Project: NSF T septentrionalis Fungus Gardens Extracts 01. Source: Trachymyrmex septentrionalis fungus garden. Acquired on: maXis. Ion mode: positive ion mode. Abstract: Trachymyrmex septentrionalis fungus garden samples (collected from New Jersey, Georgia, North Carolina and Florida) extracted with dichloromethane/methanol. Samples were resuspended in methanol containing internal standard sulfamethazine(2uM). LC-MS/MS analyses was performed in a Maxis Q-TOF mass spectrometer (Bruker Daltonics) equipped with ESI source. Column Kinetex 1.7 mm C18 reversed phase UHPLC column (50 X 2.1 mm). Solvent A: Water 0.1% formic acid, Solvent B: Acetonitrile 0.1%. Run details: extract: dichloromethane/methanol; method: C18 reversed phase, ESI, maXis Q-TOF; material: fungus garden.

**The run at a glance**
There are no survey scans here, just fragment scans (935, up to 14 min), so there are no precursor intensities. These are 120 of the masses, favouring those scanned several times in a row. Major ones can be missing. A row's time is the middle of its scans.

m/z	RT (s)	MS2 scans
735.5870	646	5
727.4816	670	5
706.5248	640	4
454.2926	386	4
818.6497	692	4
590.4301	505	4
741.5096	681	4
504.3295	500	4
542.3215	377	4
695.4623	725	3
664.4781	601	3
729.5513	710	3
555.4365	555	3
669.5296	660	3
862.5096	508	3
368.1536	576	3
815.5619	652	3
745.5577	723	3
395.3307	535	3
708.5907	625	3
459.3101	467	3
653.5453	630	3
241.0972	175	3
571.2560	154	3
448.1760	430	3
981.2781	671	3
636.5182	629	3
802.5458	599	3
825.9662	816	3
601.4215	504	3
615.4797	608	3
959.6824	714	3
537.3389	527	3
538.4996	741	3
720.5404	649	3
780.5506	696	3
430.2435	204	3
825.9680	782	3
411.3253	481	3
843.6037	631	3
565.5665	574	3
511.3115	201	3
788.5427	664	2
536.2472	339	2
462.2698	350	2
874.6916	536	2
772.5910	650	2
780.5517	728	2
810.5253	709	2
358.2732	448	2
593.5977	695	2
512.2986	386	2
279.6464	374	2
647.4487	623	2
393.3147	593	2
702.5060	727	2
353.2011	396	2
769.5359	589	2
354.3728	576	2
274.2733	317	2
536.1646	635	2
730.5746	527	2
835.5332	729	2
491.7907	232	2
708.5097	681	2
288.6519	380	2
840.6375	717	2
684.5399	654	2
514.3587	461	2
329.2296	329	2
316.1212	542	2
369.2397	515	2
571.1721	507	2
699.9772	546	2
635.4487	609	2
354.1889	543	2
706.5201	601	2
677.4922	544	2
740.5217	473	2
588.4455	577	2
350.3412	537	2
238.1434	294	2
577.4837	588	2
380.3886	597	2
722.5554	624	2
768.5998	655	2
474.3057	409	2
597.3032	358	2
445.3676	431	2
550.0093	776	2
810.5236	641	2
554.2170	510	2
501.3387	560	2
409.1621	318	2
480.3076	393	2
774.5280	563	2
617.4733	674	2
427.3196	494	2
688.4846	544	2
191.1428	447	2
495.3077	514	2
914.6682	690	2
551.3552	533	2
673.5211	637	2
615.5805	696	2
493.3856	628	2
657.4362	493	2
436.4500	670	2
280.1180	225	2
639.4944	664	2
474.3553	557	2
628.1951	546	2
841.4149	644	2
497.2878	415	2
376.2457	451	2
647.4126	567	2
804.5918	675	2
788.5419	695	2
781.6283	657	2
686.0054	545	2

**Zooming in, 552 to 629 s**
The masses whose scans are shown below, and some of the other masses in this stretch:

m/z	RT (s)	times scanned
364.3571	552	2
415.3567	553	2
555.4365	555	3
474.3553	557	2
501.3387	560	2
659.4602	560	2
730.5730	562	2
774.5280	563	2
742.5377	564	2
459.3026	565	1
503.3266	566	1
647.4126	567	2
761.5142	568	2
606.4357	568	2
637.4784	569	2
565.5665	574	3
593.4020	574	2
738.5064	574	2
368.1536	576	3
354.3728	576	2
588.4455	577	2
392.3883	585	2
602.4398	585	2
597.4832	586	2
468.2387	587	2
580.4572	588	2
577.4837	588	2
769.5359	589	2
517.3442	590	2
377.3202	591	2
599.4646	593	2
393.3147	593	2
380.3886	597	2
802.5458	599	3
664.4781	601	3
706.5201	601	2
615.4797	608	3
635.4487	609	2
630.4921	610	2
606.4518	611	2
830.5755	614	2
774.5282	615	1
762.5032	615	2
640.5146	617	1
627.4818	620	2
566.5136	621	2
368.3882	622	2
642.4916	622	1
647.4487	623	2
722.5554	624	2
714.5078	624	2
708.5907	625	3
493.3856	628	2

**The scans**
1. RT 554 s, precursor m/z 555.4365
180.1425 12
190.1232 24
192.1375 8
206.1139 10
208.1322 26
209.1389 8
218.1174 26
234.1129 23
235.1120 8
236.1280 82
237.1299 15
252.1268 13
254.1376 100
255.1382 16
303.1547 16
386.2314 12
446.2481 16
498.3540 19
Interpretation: Ion formula probably C31H59N2O6+. Another ion of the same compound would help confirm this. Estimated probability 0.69.
Peaks: m/z 190.1232 C12H16NO+; m/z 192.1375 C12H18NO+; m/z 208.1322 C12H18NO2+; m/z 209.1389 C9H21O5+; m/z 218.1174 C13H16NO2+; m/z 234.1129 C13H16NO3+; m/z 235.1120 C17H15O+; m/z 236.1280 C13H18NO3+; m/z 254.1376 C13H20NO4+; m/z 303.1547 C13H23N2O6+

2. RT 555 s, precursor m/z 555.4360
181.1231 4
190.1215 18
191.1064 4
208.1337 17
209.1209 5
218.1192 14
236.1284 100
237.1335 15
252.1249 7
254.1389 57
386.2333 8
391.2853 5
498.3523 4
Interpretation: Ion formula probably C31H59N2O6+. Another ion of the same compound would help confirm this. Estimated probability 0.71.
Peaks: m/z 181.1231 C11H17O2+; m/z 190.1215 C12H16NO+; m/z 191.1064 C12H15O2+; m/z 208.1337 C12H18NO2+; m/z 236.1284 C13H18NO3+; m/z 254.1389 C13H20NO4+

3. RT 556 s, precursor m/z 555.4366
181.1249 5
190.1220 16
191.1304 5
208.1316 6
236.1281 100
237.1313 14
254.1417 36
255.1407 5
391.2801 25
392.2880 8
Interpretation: Ion formula probably C31H59N2O6+. Another ion of the same compound would help confirm this. Estimated probability 0.67.
Peaks: m/z 190.1220 C12H16NO+; m/z 236.1281 C13H18NO3+; m/z 254.1417 C16H18N2O+•; m/z 391.2801 C19H39N2O6+

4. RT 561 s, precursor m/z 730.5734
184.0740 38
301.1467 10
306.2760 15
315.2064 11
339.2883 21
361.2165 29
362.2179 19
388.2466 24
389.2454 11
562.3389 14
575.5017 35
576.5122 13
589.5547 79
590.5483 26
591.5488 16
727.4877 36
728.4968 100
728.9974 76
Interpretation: Ion formula probably C41H81NO7P+.

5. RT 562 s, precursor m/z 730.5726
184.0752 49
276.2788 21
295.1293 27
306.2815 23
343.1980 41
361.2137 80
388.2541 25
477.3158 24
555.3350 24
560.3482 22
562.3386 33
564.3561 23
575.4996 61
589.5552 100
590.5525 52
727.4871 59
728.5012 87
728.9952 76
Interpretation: Ion formula probably C41H81NO7P+.

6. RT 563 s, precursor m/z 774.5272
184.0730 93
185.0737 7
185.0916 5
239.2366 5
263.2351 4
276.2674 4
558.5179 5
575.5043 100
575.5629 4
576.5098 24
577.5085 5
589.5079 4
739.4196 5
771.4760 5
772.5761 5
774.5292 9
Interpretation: Likely formula C41H76NO10P ([M+H]+, ion C41H77NO10P+). Estimated probability 0.93. Likely class: Glycerophospholipids.
Peaks: m/z 184.0730 C5H15NO4P+; m/z 239.2366 C16H31O+; m/z 276.2674 C19H34N+; m/z 575.5043 C37H67O4+; m/z 774.5292 C41H77NO10P+ precursor

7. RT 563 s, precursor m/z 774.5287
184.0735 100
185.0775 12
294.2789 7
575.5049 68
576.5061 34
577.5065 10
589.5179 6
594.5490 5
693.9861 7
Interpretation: Likely the lipid PS 35:2 (C41H76NO10P, [M+H]+). Estimated probability 0.88.
Peaks: m/z 184.0735 C5H15NO4P+; m/z 294.2789 C19H36NO+; m/z 589.5179 C38H69O4+

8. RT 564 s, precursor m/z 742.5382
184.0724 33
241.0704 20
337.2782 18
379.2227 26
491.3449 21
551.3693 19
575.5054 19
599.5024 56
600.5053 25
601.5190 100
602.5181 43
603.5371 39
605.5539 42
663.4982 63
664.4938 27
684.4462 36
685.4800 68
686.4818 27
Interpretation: Ion formula probably C41H77NO8P+. Estimated probability 0.81. Likely class: Glycerophospholipids.
Peaks: m/z 184.0724 C5H15NO4P+; m/z 379.2227 C18H36O6P+; m/z 551.3693 C28H56O8P+; m/z 599.5024 C39H67O4+; m/z 601.5190 C39H69O4+; m/z 664.4938 C35H71NO8P+; m/z 685.4800 C38H70O8P+

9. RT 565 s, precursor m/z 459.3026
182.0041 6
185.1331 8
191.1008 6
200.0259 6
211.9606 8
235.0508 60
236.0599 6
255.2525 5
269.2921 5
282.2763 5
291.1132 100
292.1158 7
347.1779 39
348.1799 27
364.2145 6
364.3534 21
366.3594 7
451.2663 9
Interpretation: Ion formula probably C28H44O3P+. Another ion of the same compound would help confirm this. Estimated probability 0.62.
Peaks: m/z 185.1331 C14H17+; m/z 235.0508 C12H12O3P+; m/z 291.1132 C16H20O3P+; m/z 347.1779 C20H28O3P+

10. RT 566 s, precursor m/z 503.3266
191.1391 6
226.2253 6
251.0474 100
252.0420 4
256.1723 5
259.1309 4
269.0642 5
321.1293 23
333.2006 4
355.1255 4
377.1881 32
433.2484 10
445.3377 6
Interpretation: Ion formula probably C30H48O4P+. This scan alone may not settle the call. Estimated probability 0.69.
Chance of each structure for C30H47O4P [M+H]+: 0.24 bis(4-nonylphenyl) hydrogen phosphate, CCCCCCCCCc1ccc(OP(=O)(O)Oc2ccc(CCCCCCCCC)cc2)cc1; 0.05 2-heptylundecyl diphenyl phosphate, CCCCCCCCCC(CCCCCCC)COP(=O)(Oc1ccccc1)Oc1ccccc1; 0.04 dinonyl (2-phenylphenyl) phosphate, CCCCCCCCCOP(=O)(OCCCCCCCCC)Oc1ccccc1-c1ccccc1; 0.04 bis(2-nonylphenyl) hydrogen phosphate, CCCCCCCCCc1ccccc1OP(=O)(O)Oc1ccccc1CCCCCCCCC; 0.63 none of these
Peaks: m/z 251.0474 C12H12O4P+; m/z 377.1881 C21H30O4P+; m/z 433.2484 C25H38O4P+

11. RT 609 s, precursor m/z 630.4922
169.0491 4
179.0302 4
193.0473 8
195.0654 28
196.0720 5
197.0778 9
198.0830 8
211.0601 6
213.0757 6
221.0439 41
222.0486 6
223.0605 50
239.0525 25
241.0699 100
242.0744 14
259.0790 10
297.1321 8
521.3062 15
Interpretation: Ion formula probably C35H68NO8+. This scan alone may not settle the call. Estimated probability 0.78.
Peaks: m/z 169.0491 C8H9O4+; m/z 195.0654 C10H11O4+; m/z 211.0601 C10H11O5+; m/z 213.0757 C10H13O5+; m/z 221.0439 C11H9O5+; m/z 223.0605 C11H11O5+; m/z 241.0699 C11H13O6+; m/z 297.1321 C15H21O6+

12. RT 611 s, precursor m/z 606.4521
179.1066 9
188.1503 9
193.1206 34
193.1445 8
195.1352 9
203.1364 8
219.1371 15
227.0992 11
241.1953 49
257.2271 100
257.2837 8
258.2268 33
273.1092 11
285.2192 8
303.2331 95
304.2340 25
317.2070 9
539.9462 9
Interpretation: Ion formula probably C39H60NO4+. This scan alone may not settle the call.

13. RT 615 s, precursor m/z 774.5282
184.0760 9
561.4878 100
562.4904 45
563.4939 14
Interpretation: Ion formula probably C41H77NO10P+. Estimated probability 0.76.
Peaks: m/z 184.0760 C12H10NO+; m/z 561.4878 C36H65O4+

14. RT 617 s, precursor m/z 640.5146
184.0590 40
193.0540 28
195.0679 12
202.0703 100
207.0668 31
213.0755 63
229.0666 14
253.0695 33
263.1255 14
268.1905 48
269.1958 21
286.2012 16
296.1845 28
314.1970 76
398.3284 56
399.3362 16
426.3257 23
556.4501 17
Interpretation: Likely formula C37H69NO7 ([M+H]+, ion C37H70NO7+). This scan alone may not settle the call. Estimated probability 0.84.
Peaks: m/z 195.0679 C13H9NO+•; m/z 202.0703 C8H12NO5+; m/z 213.0755 C10H13O5+; m/z 253.0695 C12H13O6+; m/z 268.1905 C15H26NO3+; m/z 286.2012 C15H28NO4+; m/z 296.1845 C16H26NO4+; m/z 314.1970 C16H28NO5+; m/z 556.4501 C36H60O4+•

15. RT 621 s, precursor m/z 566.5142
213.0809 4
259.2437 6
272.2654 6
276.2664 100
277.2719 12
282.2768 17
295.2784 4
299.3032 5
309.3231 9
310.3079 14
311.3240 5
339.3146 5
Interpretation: Ion formula probably C35H68NO4+.

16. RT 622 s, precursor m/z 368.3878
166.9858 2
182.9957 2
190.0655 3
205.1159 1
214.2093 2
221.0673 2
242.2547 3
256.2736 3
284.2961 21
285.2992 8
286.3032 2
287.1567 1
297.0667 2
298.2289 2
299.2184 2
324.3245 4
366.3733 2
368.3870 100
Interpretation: Ion formula probably C24H50NO+. This scan alone may not settle the call.

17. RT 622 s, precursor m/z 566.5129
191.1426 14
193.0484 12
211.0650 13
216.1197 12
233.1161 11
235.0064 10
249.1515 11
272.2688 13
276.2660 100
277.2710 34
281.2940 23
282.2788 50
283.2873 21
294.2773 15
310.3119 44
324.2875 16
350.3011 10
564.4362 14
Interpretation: Ion formula probably C35H68NO4+.

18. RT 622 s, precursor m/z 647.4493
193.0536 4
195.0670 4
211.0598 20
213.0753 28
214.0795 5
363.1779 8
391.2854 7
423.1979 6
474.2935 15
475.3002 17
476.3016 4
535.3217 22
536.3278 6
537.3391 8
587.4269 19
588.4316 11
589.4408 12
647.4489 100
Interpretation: Likely formula C36H64O8 ([M+Na]+, ion C36H64NaO8+). Estimated probability 0.86.
Peaks: m/z 211.0598 C10H11O5+; m/z 213.0753 C10H13O5+; m/z 363.1779 C18H28NaO6+; m/z 391.2854 C24H39O4+; m/z 423.1979 C20H32NaO8+; m/z 474.2935 C26H43NaO6+•; m/z 535.3217 C28H48NaO8+; m/z 587.4269 C34H60NaO6+; m/z 589.4408 C34H62NaO6+; m/z 647.4489 C36H64NaO8+ precursor

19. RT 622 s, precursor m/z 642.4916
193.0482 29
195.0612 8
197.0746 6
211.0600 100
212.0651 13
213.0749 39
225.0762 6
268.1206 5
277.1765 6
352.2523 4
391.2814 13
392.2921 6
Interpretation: Appears at about the same time as scan 18, and together they fit one molecule, C36H64O8, as [M+Na]+ there and [M+NH4]+ here. That would make the ion C36H68NO8+.
Peaks: m/z 211.0600 C10H11O5+; m/z 213.0749 C10H13O5+; m/z 225.0762 C11H13O5+

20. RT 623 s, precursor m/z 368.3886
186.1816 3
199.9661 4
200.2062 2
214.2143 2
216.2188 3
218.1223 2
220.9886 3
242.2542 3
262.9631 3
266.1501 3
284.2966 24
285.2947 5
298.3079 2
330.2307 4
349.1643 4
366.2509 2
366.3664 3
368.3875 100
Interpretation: Ion formula probably C24H50NO+.

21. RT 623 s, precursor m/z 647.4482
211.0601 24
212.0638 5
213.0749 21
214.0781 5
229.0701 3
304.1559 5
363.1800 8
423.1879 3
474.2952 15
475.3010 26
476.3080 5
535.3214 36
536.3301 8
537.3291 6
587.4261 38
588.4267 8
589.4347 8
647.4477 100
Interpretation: Likely formula C36H64O8 ([M+Na]+, ion C36H64NaO8+). This scan alone may not settle the call. Estimated probability 0.81.
Peaks: m/z 211.0601 C10H11O5+; m/z 213.0749 C10H13O5+; m/z 229.0701 C10H13O6+; m/z 474.2952 C26H43NaO6+•; m/z 475.3010 C26H44NaO6+; m/z 476.3080 C26H45NaO6+•; m/z 535.3214 C28H48NaO8+; m/z 536.3301 C28H49NaO8+•; m/z 587.4261 C34H60NaO6+; m/z 647.4477 C36H64NaO8+ precursor

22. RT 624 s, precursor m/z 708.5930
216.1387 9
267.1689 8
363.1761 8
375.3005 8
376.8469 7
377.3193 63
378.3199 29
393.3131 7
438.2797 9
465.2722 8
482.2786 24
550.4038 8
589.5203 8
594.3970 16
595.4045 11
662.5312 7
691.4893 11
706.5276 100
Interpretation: Composition C46H78NO4+; not identified further. This scan alone may not settle the call. Much of the strong signal is not assigned to this ion.

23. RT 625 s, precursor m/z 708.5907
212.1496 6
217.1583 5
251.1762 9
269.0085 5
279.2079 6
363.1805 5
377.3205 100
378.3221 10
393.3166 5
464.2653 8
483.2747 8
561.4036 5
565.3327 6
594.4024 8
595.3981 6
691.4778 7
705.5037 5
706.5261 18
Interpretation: Likely formula C46H74O4 ([M+NH4]+, ion C46H78NO4+). Estimated probability 0.86. Likely class: Steroids and steroid derivatives. This scan alone may not settle the call.
Peaks: m/z 217.1583 C15H21O+; m/z 377.3205 C28H41+; m/z 393.3166 C28H41O+

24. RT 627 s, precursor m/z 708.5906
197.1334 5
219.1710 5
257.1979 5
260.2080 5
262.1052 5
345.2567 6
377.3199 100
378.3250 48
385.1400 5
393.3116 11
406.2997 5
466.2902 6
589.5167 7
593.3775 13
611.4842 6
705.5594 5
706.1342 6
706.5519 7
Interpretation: Likely formula C46H74O4 ([M+NH4]+, ion C46H78NO4+). Estimated probability 0.86. Likely class: Steroids and steroid derivatives. This scan alone may not settle the call.
Peaks: m/z 345.2567 C26H33+; m/z 377.3199 C28H41+; m/z 589.5167 C38H69O4+

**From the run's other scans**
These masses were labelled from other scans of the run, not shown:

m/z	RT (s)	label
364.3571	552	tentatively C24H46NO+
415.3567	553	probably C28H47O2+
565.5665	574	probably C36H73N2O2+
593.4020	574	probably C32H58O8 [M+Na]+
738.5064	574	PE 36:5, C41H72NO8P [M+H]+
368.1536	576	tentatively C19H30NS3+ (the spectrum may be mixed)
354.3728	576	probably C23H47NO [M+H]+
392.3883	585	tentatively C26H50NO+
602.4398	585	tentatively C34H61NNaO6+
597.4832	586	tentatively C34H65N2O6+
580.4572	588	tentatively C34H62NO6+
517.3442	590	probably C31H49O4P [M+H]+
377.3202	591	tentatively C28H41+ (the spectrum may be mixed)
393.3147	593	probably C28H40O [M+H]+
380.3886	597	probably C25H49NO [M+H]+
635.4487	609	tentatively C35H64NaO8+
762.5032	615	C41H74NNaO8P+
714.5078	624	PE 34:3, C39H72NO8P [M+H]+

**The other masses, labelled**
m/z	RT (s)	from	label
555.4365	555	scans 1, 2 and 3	tentatively C31H59N2O6+
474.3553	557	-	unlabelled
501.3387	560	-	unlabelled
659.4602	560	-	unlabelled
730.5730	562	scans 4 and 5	tentatively C41H81NO7P+
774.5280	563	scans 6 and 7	likely PS 35:2, C41H76NO10P [M+H]+
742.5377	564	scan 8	tentatively C41H77NO8P+
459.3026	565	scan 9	tentatively C28H44O3P+
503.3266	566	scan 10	tentatively C30H48O4P+
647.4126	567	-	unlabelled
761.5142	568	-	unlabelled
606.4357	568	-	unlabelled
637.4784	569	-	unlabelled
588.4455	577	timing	probably [M+NH4]+ of the molecule that gives 593.4020 (C32H58O8)
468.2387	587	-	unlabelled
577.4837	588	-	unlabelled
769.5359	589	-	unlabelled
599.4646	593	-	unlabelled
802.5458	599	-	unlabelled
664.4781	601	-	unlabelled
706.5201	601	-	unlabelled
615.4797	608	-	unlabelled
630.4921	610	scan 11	tentatively C35H68NO8+
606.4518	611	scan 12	tentatively C39H60NO4+
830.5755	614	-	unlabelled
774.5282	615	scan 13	tentatively C41H77NO10P+
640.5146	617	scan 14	probably C37H69NO7 [M+H]+
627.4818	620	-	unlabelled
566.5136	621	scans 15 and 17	tentatively C35H68NO4+
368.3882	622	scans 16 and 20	tentatively C24H50NO+
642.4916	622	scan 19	probably C36H64O8 [M+NH4]+
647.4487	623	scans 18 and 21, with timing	probably [M+Na]+ of the molecule that gives 642.4916 (C36H64O8)
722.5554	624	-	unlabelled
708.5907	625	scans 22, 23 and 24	probably C46H74O4 [M+NH4]+
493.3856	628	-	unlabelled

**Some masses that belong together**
- At 574 s, 2 masses probably come from one molecule, C32H58O8: 593.4020 [M+Na]+ and 588.4455 [M+NH4]+.
- At 622 s, 2 masses probably come from one molecule, C36H64O8: 642.4916 [M+NH4]+ and 647.4487 [M+Na]+.